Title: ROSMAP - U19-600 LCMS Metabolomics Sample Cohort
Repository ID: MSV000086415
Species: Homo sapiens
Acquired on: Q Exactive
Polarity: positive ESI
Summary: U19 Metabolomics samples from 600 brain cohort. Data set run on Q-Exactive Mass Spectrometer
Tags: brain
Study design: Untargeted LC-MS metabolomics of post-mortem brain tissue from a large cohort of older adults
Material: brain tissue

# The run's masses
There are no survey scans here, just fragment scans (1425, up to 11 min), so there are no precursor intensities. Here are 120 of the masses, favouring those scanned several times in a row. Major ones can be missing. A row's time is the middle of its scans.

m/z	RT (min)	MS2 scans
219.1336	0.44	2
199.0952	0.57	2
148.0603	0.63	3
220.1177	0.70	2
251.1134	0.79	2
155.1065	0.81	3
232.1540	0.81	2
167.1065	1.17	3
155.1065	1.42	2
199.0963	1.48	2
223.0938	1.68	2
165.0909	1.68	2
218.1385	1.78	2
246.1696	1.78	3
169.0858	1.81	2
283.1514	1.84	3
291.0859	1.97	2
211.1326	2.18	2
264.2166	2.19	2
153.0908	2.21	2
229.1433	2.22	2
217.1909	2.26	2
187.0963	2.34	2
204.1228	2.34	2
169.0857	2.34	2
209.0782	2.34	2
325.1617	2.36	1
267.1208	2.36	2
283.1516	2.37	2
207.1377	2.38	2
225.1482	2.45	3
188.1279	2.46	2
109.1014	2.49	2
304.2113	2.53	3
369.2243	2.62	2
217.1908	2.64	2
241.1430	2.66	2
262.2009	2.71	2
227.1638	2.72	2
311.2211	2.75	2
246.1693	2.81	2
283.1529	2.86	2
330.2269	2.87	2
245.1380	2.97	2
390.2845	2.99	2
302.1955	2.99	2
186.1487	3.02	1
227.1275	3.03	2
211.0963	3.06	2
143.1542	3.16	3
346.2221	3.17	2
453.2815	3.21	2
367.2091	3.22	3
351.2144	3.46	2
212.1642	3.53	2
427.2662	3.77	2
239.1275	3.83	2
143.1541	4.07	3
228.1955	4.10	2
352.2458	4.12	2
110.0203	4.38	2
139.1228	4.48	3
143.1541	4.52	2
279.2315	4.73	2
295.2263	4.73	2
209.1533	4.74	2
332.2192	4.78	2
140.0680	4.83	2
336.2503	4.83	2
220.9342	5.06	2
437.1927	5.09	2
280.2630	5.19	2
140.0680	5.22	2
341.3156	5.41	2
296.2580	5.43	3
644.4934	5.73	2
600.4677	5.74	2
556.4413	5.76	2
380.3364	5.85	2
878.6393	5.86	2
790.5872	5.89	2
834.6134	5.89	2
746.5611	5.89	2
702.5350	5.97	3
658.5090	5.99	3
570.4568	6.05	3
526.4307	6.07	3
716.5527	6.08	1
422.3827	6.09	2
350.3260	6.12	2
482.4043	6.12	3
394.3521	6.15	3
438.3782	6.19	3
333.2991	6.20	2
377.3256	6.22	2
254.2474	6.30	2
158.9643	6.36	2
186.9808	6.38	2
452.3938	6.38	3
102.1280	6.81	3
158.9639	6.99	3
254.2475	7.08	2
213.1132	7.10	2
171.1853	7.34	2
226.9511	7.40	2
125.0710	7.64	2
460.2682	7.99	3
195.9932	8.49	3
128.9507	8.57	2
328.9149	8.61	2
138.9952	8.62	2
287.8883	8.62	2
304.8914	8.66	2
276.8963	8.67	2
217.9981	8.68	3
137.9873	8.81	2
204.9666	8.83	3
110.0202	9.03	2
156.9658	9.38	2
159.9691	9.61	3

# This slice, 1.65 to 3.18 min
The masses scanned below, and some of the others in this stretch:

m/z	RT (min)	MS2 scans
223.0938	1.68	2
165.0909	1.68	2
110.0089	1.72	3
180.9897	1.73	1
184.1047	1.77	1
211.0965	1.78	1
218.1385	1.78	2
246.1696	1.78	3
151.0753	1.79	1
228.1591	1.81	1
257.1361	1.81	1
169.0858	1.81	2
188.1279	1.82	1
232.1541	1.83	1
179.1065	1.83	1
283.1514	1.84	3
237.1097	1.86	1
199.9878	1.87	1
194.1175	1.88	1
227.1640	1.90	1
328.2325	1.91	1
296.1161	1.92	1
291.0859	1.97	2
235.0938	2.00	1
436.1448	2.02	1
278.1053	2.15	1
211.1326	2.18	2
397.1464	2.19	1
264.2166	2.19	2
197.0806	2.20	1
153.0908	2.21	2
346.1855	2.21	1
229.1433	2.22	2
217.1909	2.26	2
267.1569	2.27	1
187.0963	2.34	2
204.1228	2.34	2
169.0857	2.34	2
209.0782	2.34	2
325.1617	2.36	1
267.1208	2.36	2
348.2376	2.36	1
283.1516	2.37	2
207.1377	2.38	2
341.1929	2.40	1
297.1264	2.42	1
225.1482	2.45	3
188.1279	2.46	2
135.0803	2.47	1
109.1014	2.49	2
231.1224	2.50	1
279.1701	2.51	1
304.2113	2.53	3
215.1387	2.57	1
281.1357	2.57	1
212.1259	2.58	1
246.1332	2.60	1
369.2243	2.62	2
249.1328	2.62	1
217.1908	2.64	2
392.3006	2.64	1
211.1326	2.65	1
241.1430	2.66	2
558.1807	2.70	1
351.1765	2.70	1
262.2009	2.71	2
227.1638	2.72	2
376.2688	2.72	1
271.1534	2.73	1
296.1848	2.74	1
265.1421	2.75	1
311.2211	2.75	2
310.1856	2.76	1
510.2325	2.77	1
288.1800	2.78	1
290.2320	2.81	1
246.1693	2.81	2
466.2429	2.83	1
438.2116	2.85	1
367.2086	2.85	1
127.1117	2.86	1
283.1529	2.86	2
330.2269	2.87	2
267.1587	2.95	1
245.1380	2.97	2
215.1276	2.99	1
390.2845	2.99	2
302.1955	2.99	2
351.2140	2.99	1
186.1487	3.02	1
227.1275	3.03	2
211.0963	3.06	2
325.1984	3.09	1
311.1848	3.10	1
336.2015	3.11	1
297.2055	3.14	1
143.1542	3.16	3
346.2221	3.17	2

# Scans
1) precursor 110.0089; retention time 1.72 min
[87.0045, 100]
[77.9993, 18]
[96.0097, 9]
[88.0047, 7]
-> Reads as magnesium adduct ion (MgC3H4NO2+).

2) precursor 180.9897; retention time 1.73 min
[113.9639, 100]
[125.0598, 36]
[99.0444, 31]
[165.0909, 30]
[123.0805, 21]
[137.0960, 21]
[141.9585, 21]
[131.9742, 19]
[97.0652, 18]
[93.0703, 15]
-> Likely inorganic or metal-containing ion. A better scan would help confirm this.

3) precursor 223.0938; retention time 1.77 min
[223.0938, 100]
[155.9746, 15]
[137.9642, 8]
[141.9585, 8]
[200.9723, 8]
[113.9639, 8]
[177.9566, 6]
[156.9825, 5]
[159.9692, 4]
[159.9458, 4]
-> Composition C10H16NaO4+; not identified further. Another ion of the same compound would help confirm this.

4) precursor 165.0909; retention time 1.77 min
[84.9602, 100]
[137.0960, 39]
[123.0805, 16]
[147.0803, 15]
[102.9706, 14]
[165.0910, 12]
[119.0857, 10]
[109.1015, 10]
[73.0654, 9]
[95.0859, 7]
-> Composition C10H13O2+; not identified further. Possibly formed in the source. Much of the strong signal is not assigned to this ion.

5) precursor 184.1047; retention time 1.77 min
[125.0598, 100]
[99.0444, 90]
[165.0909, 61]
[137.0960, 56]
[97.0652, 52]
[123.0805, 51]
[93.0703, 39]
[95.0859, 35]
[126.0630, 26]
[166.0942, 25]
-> C10H15O3+; most likely C10H14O3 as [M+H]+. No structure assigned. What was isolated is the M+1 isotope of that ion.

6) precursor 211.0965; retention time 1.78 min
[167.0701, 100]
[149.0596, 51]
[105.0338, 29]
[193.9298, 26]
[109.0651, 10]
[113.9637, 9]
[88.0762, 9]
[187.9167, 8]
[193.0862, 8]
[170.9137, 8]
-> Tentative composition C11H15O4+.
Assigned peaks: 105.0338 C7H5O+ | 109.0651 C7H9O+ | 149.0596 C9H9O2+ (loss of C2H6O2) | 167.0701 C9H11O3+ (loss of C2H4O) | 193.0862 C11H13O3+ (loss of H2O)

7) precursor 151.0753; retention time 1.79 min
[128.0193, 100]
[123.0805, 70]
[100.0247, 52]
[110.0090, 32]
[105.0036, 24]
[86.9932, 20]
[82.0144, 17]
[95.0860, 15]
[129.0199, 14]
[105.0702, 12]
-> Composition C9H11O2+; not identified further. Much of the strong signal is not assigned to this ion.

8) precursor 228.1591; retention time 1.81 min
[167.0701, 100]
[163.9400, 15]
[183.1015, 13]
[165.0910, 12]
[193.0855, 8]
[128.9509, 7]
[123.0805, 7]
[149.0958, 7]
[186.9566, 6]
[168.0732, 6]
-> C12H22NO3+; most likely C12H18O3 as [M+NH4]+. No structure assigned. Much of the strong signal is not assigned to this ion.

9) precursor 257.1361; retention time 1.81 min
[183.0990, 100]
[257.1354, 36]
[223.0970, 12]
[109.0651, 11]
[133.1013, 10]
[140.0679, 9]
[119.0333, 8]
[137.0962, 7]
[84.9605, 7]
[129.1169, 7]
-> C11H22NaO5+; most likely C11H22O5 as [M+Na]+. No structure assigned. A better scan would help confirm this.
Assigned peaks: 109.0651 C7H9O+ | 119.0333 C4H7O4+ | 133.1013 C10H13+ | 137.0962 C9H13O+ | 183.0990 C8H16NaO3+ (loss of C3H6O2) | 257.1354 C11H22NaO5+ precursor

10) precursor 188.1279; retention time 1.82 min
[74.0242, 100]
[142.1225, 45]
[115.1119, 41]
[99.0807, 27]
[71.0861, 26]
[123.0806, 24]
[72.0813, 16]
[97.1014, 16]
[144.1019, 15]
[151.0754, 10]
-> [M+H]+ of C9H17NO3; best candidate, uncertain: 2-amino-4-oxononanoic acid, CCCCCC(=O)CC(N)C(=O)O. Likely class: Carboxylic acids and derivatives.
Assigned peaks: 71.0861 C5H11+ | 72.0813 C4H10N+ | 74.0242 C2H4NO2+ | 97.1014 C7H13+ (loss of C2H5NO3) | 99.0807 C6H11O+ (loss of C3H7NO2) | 115.1119 C7H15O+ (loss of C2H3NO2) | 123.0806 C8H11O+ | 142.1225 C8H16NO+ (loss of CH2O2) | 144.1019 C7H14NO2+ (loss of C2H4O)
Possible structures for C9H17NO3 [M+H]+ (probability): 2-amino-4-oxononanoic acid, CCCCCC(=O)CC(N)C(=O)O, p=69% | none of these, p=31%

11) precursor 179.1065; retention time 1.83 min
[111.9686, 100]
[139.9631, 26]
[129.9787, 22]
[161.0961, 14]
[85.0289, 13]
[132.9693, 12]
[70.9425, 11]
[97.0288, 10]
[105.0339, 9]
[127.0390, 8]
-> Tentative composition C11H15O2+. Much of the strong signal is not assigned to this ion.

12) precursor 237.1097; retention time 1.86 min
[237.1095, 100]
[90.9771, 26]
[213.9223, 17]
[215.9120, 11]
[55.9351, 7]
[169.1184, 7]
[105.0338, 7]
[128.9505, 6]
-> Tentative composition C11H18NaO4+. Another ion of the same compound would help confirm this.

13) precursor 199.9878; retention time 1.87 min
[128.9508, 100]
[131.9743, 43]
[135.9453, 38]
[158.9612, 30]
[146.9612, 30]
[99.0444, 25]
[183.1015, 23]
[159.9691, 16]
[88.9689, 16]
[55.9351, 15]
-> Likely inorganic or metal-containing ion.

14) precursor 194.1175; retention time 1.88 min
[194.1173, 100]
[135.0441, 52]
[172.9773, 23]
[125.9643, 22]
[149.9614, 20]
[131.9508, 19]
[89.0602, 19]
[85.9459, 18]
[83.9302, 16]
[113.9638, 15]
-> C11H16NO2+; most likely C11H15NO2 as [M+H]+. No structure assigned. Much of the strong signal is not assigned to this ion.

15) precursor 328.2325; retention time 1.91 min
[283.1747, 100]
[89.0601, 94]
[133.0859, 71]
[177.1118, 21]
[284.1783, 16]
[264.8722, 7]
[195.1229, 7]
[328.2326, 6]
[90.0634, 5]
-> [M+NH4]+ of C14H30O7; best candidate, uncertain: CCOCCOCCOCCOCCOCCOCCO.
Assigned peaks: 89.0601 C4H9O2+ | 133.0859 C6H13O3+ | 177.1118 C8H17O4+ | 195.1229 C8H19O5+ | 283.1747 C12H27O7+ (loss of C2H7N) | 328.2326 C14H34NO7+ precursor
Possible structures for C14H30O7 [M+NH4]+ (probability): CCOCCOCCOCCOCCOCCOCCO, p=62% | none of these, p=38%

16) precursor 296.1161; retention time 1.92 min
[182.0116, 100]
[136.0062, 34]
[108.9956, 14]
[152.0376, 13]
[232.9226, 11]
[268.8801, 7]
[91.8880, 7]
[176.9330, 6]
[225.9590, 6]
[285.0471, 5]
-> C11H22NO6S+; most likely C11H21NO6S as [M+H]+. No structure assigned.
Assigned peaks: 108.9956 C2H5O3S+ | 136.0062 C3H6NO3S+ | 152.0376 C4H10NO3S+ | 182.0116 C4H8NO5S+
Possible structures for C11H21NO6S [M+H]+ (probability): CCCCCC(=O)CC(NCCS(=O)(=O)O)C(=O)O (in silico), p=19% | none of these, p=81%

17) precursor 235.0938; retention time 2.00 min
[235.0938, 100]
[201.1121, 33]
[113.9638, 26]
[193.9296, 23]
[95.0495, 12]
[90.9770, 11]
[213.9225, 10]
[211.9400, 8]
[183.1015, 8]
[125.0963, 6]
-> Composition C11H16NaO4+; not identified further. Another ion of the same compound would help confirm this.

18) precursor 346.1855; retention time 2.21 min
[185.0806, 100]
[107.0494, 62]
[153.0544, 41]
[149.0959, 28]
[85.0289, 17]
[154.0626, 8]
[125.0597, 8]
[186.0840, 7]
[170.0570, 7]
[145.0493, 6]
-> Likely CC(O)CCc1ccc(OC2OC(CO)C(O)C(O)C2O)cc1 or a close isomer (C16H24O7, [M+NH4]+).
Assigned peaks: 85.0289 C4H5O2+ | 107.0494 C7H7O+ | 125.0597 C7H9O2+ | 145.0493 C6H9O4+ | 149.0959 C10H13O+ | 153.0544 C8H9O3+ | 185.0806 C9H13O4+

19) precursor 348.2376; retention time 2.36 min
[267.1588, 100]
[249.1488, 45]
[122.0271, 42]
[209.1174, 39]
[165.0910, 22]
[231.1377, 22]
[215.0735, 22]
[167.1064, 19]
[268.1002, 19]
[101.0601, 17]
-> C17H34NO6+; most likely C17H30O6 as [M+NH4]+. No structure assigned.
Assigned peaks: 101.0601 C5H9O2+ | 165.0910 C10H13O2+ | 167.1064 C10H15O2+ | 231.1377 C15H19O2+ | 249.1488 C15H21O3+ | 267.1588 C15H23O4+

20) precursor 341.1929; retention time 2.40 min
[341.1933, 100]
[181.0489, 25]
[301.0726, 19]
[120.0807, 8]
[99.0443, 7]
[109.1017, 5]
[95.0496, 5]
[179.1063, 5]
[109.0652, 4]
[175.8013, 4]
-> By mass alone: 120.0807 C8H10N+, 109.1017 C8H13+, 109.0652 C7H9O+, 99.0443 C5H7O2+, 95.0496 C6H7O+. Commonly read as 120.0807 (phenylalanine immonium), though other structures fit.

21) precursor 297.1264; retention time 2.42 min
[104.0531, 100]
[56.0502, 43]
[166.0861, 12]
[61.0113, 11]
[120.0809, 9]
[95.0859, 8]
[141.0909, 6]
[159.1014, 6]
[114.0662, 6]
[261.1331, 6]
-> Likely H-Met-Phe-OH, CSCCC(N)C(=O)NC(Cc1ccccc1)C(=O)O or a close isomer (C14H20N2O3S, [M+H]+). Likely class: Carboxylic acids and derivatives.
Assigned peaks: 56.0502 C3H6N+ | 61.0113 C2H5S+ | 95.0859 C7H11+ | 104.0531 C4H10NS+ | 120.0809 C8H10N+ | 141.0909 C8H13O2+ | 159.1014 C8H15O3+ | 166.0861 C9H12NO2+

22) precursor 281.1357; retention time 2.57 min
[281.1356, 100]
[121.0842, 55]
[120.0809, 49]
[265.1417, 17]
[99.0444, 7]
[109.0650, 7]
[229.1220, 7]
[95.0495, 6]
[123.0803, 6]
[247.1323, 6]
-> By mass alone: 123.0803 C8H11O+, 120.0809 C8H10N+, 109.0650 C7H9O+, 99.0444 C5H7O2+, 95.0495 C6H7O+. Commonly read as 120.0809 (phenylalanine immonium), though other structures fit.

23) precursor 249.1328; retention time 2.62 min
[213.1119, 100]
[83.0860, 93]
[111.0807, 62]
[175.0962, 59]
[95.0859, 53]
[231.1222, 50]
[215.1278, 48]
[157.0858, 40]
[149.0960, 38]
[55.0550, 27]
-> A weak lead: MG 8:1;O2, C11H20O6, [M+H]+.
Assigned peaks: 55.0550 C4H7+ | 83.0860 C6H11+ | 95.0859 C7H11+ | 111.0807 C7H11O+ | 149.0960 C10H13O+ | 157.0858 C8H13O3+ (loss of C3H8O3) | 175.0962 C8H15O4+ (loss of C3H6O2) | 213.1119 C11H17O4+ (loss of 2 H2O) | 231.1222 C11H19O5+ (loss of H2O)

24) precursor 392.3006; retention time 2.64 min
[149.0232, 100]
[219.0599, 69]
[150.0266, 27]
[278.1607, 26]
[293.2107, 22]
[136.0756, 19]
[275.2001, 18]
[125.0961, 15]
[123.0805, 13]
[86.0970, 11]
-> By mass alone: 149.0232 C8H5O3+, 136.0756 C8H10NO+, 125.0961 C8H13O+, 123.0805 C8H11O+, 86.0970 C5H12N+. Commonly read as 149.0232 (phthalate), 136.0756 (tyrosine immonium), though other structures fit.

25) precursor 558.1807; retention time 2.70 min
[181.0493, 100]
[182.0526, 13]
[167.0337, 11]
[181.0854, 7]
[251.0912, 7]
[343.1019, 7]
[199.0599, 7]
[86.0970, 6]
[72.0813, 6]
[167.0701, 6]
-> Tentative composition C24H32NO14+.
Assigned peaks: 167.0337 C8H7O4+ | 167.0701 C9H11O3+ | 181.0493 C9H9O4+ | 181.0854 C10H13O3+ | 199.0599 C9H11O5+ | 251.0912 C13H15O5+ | 343.1019 C15H19O9+
Possible structures for C24H28O14 [M+NH4]+ (probability): COc1cc(C(=O)OCC2OC(OC(=O)c3cc(OC)c(O)c(OC)c3)C(O)C(O)C2O)cc(OC)c1O, p=6% | COc1cc(C(=O)OCC2OC(Oc3c(OC)cc(C(=O)O)cc3OC)C(O)C(O)C2O)cc(OC)c1O, p=5% | none of these, p=89%

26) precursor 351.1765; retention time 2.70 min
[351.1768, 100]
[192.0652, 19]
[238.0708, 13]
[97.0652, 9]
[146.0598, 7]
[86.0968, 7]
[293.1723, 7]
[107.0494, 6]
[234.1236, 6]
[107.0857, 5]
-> By mass alone: 146.0598 C9H8NO+, 107.0857 C8H11+, 107.0494 C7H7O+, 97.0652 C6H9O+, 86.0968 C5H12N+. Commonly read as 86.0968 (leucine or isoleucine immonium), though other structures fit.

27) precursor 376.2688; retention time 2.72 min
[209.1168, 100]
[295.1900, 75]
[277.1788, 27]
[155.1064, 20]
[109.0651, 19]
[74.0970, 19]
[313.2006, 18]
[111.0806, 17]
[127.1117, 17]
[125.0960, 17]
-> Tentative composition C19H38NO6+.
Assigned peaks: 109.0651 C7H9O+ | 111.0806 C7H11O+ | 125.0960 C8H13O+ | 127.1117 C8H15O+ | 155.1064 C9H15O2+ | 295.1900 C17H27O4+ | 313.2006 C17H29O5+

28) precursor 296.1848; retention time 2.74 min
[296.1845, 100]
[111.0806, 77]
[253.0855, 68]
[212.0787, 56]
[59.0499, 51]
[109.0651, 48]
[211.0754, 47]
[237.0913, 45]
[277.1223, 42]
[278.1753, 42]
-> Tentative composition C16H26NO4+.
Assigned peaks: 59.0499 C3H7O+ | 109.0651 C7H9O+ | 111.0806 C7H11O+ | 278.1753 C16H24NO3+ (loss of H2O) | 296.1845 C16H26NO4+ precursor

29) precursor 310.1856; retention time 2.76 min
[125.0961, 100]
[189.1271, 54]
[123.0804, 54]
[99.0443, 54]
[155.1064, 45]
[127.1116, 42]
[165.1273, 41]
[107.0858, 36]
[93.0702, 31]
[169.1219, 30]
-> C13H28NO7+; most likely C13H24O7 as [M+NH4]+. No structure assigned. A better scan would help confirm this.
Assigned peaks: 93.0702 C7H9+ | 99.0443 C5H7O2+ | 107.0858 C8H11+ | 123.0804 C8H11O+ | 125.0961 C8H13O+ | 127.1116 C8H15O+ | 155.1064 C9H15O2+ | 165.1273 C11H17O+ | 169.1219 C10H17O2+

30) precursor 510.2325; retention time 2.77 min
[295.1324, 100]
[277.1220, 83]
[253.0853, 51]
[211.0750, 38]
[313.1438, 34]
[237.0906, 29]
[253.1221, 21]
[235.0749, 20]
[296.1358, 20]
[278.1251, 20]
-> C25H36NO10+; most likely C25H32O10 as [M+NH4]+. No structure assigned.
Assigned peaks: 211.0750 C14H11O2+ | 235.0749 C16H11O2+ | 237.0906 C16H13O2+ | 253.0853 C16H13O3+ | 253.1221 C17H17O2+ | 277.1220 C19H17O2+ | 313.1438 C19H21O4+

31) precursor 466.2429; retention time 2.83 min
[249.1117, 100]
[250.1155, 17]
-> Tentative composition C24H36NO8+. A better scan would help confirm this.
Assigned peaks: 249.1117 C14H17O4+

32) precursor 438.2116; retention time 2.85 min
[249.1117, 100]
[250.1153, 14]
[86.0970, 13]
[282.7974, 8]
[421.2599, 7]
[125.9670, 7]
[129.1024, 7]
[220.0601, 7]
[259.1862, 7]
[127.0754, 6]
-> C22H32NO8+; most likely C22H28O8 as [M+NH4]+. No structure assigned.
Assigned peaks: 127.0754 C7H11O2+ | 220.0601 C11H10NO4+ | 249.1117 C14H17O4+
Possible structures for C22H28O8 [M+NH4]+ (probability): Lyoniresinol, COc1cc(C2c3c(cc(OC)c(O)c3OC)CC(CO)C2CO)cc(OC)c1O, p=44% | none of these, p=56%

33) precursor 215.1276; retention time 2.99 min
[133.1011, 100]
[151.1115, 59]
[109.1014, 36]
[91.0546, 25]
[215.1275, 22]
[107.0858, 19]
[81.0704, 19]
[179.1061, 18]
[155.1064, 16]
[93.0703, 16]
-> A weak lead: FA 11:2;O2, C11H18O4, [M+H]+.
Assigned peaks: 81.0704 C6H9+ | 91.0546 C7H7+ | 93.0703 C7H9+ | 107.0858 C8H11+ | 109.1014 C8H13+ | 133.1011 C10H13+ | 151.1115 C10H15O+ (loss of CH2O2 + H2O) | 155.1064 C9H15O2+ (loss of C2H4O2) | 179.1061 C11H15O2+ (loss of 2 H2O) | 215.1275 C11H19O4+ precursor

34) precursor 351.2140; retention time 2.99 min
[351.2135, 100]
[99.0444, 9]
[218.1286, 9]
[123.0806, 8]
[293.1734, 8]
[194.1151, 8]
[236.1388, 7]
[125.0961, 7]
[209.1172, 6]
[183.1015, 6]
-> Tentative composition C18H32NaO5+. Another ion of the same compound would help confirm this.
Assigned peaks: 99.0444 C5H7O2+ | 123.0806 C8H11O+ | 125.0961 C8H13O+ | 183.1015 C10H15O3+ | 209.1172 C12H17O3+ | 293.1734 C15H26NaO4+ (loss of C3H6O) | 351.2135 C18H32NaO5+ precursor

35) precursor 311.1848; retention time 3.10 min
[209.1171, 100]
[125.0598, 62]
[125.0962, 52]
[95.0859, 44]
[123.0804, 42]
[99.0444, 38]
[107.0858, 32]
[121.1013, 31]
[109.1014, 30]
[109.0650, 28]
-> Composition C17H27O5+; not identified further. A better scan would help confirm this.
Assigned peaks: 95.0859 C7H11+ | 99.0444 C5H7O2+ | 107.0858 C8H11+ | 109.0650 C7H9O+ | 109.1014 C8H13+ | 121.1013 C9H13+ | 123.0804 C8H11O+ | 125.0598 C7H9O2+ | 125.0962 C8H13O+ | 209.1171 C12H17O3+

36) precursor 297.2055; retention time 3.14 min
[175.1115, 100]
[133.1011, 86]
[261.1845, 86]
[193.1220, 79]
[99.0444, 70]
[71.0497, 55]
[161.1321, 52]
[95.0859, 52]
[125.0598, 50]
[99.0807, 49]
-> C17H29O4+; most likely C17H28O4 as [M+H]+. No structure assigned.
Assigned peaks: 71.0497 C4H7O+ | 95.0859 C7H11+ | 99.0444 C5H7O2+ | 99.0807 C6H11O+ | 125.0598 C7H9O2+ | 133.1011 C10H13+ | 161.1321 C12H17+ | 193.1220 C12H17O2+ | 261.1845 C17H25O2+ (loss of 2 H2O)
Possible structures for C17H28O4 [M+H]+ (probability): Albocycline K3, CC1=CC=CC(C)(O)CCC(=O)OC(C)C(C)CCC1O, p=11% | 2,3-dihydrocineromycin B, CC1=CCCC(C)C(C)OC(=O)CCC(C)(O)C=CC1O, p=7% | none of these, p=82%

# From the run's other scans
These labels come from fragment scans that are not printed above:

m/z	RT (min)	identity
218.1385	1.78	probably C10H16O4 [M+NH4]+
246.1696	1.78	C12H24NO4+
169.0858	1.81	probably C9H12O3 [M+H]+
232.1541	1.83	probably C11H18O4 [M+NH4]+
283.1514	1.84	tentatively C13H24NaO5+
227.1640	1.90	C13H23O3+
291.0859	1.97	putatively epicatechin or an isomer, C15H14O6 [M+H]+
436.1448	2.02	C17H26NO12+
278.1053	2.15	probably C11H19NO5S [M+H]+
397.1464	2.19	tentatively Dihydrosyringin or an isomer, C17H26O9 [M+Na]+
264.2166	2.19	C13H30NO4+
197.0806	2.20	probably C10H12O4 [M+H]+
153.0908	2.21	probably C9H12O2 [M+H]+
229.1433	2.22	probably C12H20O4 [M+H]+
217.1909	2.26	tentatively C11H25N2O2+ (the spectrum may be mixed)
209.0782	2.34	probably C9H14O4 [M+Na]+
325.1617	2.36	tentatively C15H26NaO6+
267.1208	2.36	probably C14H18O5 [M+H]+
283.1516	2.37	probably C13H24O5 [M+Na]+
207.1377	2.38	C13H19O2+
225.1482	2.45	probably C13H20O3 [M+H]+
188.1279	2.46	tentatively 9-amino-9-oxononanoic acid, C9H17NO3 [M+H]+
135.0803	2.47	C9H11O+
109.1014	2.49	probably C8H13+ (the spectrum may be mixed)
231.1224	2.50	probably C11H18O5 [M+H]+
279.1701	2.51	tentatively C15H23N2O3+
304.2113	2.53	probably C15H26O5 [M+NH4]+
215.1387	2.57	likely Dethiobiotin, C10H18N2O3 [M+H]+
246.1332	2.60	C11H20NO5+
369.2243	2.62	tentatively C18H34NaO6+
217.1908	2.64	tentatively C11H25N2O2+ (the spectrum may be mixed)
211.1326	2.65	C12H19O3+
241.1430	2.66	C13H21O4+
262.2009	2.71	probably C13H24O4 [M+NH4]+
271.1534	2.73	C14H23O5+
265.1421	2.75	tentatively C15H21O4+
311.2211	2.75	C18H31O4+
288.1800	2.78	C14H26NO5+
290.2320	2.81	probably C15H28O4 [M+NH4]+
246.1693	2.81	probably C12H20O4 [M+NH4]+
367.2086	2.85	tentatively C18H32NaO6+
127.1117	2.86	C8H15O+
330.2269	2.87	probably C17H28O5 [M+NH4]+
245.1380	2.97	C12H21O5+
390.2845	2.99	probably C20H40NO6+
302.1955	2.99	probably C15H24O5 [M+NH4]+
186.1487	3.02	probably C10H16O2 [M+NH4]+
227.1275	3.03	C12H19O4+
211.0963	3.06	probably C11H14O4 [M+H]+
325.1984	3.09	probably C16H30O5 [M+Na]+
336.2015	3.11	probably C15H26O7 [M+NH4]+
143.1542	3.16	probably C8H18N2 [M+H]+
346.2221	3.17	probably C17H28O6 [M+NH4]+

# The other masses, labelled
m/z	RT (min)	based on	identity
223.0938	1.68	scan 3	probably C10H16NaO4+
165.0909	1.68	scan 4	probably C10H13O2+ (the spectrum may be mixed)
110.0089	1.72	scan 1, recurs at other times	probably a magnesium adduct ion (perhaps background, or a peak's tail)
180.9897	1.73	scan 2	probably an inorganic or metal-containing ion
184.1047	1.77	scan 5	perhaps an isotope peak of C10H15O3+
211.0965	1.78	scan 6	tentatively C11H15O4+
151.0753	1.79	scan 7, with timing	probably [M+H-H2O]+ of the molecule that gives 169.0858 (C9H12O3)
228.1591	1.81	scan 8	probably C12H18O3 [M+NH4]+ (the spectrum may be mixed)
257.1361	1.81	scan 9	probably C11H22O5 [M+Na]+
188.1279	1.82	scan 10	tentatively 2-amino-4-oxononanoic acid, C9H17NO3 [M+H]+
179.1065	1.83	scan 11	tentatively C11H15O2+ (the spectrum may be mixed)
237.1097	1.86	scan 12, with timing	probably [M+Na]+ of the molecule that gives 232.1541 (C11H18O4)
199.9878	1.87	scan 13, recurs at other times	probably an inorganic or metal-containing ion (perhaps background, or a peak's tail)
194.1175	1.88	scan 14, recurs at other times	probably C11H15NO2 [M+H]+ (the spectrum may be mixed) (perhaps background, or a peak's tail)
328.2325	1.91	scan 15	tentatively CCOCCOCCOCCOCCOCCOCCO, C14H30O7 [M+NH4]+, usually a lab contaminant
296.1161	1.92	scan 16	probably C11H21NO6S [M+H]+
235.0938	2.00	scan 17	probably C11H16NaO4+
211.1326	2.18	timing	probably [M+H-H2O]+ of the molecule that gives 229.1433 (C12H20O4)
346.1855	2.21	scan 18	likely CC(O)CCc1ccc(OC2OC(CO)C(O)C(O)C2O)cc1 or an isomer, C16H24O7 [M+NH4]+
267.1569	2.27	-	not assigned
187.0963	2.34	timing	probably [M+H]+ of the molecule that gives 209.0782 (C9H14O4)
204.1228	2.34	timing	probably [M+NH4]+ of the molecule that gives 209.0782 (C9H14O4)
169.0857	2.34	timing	probably [M+H-H2O]+ of the molecule that gives 209.0782 (C9H14O4)
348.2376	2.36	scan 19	probably C17H30O6 [M+NH4]+
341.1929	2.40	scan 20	not assigned
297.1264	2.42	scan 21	likely H-Met-Phe-OH or an isomer, C14H20N2O3S [M+H]+
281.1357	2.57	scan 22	not assigned
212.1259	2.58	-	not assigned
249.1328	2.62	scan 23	tentatively MG 8:1;O2, C11H20O6 [M+H]+
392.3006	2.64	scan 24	not assigned
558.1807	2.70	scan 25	tentatively C24H32NO14+
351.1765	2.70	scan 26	not assigned
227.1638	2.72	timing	probably [M+H-H2O]+ of the molecule that gives 262.2009 (C13H24O4)
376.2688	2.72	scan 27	tentatively C19H38NO6+
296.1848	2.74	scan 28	tentatively C16H26NO4+
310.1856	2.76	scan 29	probably C13H24O7 [M+NH4]+
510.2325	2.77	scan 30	probably C25H32O10 [M+NH4]+
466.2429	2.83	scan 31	tentatively C24H36NO8+
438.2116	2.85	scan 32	probably C22H28O8 [M+NH4]+
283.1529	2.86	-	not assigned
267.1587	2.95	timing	probably [M+H-H2O]+ of the molecule that gives 302.1955 (C15H24O5)
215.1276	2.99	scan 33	tentatively FA 11:2;O2, C11H18O4 [M+H]+
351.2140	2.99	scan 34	tentatively C18H32NaO5+
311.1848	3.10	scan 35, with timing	probably [M+H-H2O]+ of the molecule that gives 346.2221 (C17H28O6)
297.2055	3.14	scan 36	probably C17H28O4 [M+H]+

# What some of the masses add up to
- At 1.81 min, 2 masses probably come from one molecule, C9H12O3: 169.0858 [M+H]+ and 151.0753 [M+H-H2O]+.
- At 1.83 min, 2 masses probably come from one molecule, C11H18O4: 232.1541 [M+NH4]+ and 237.1097 [M+Na]+.
- At 2.22 min, 2 masses probably come from one molecule, C12H20O4: 229.1433 [M+H]+ and 211.1326 [M+H-H2O]+.
- At 2.34 min, 4 masses probably come from one molecule, C9H14O4: 209.0782 [M+Na]+, 187.0963 [M+H]+, 204.1228 [M+NH4]+ and 169.0857 [M+H-H2O]+.
- At 2.71 min, 2 masses probably come from one molecule, C13H24O4: 262.2009 [M+NH4]+ and 227.1638 [M+H-H2O]+.
- At 2.99 min, 2 masses probably come from one molecule, C15H24O5: 302.1955 [M+NH4]+ and 267.1587 [M+H-H2O]+.
- At 3.17 min, 2 masses probably come from one molecule, C17H28O6: 346.2221 [M+NH4]+ and 311.1848 [M+H-H2O]+.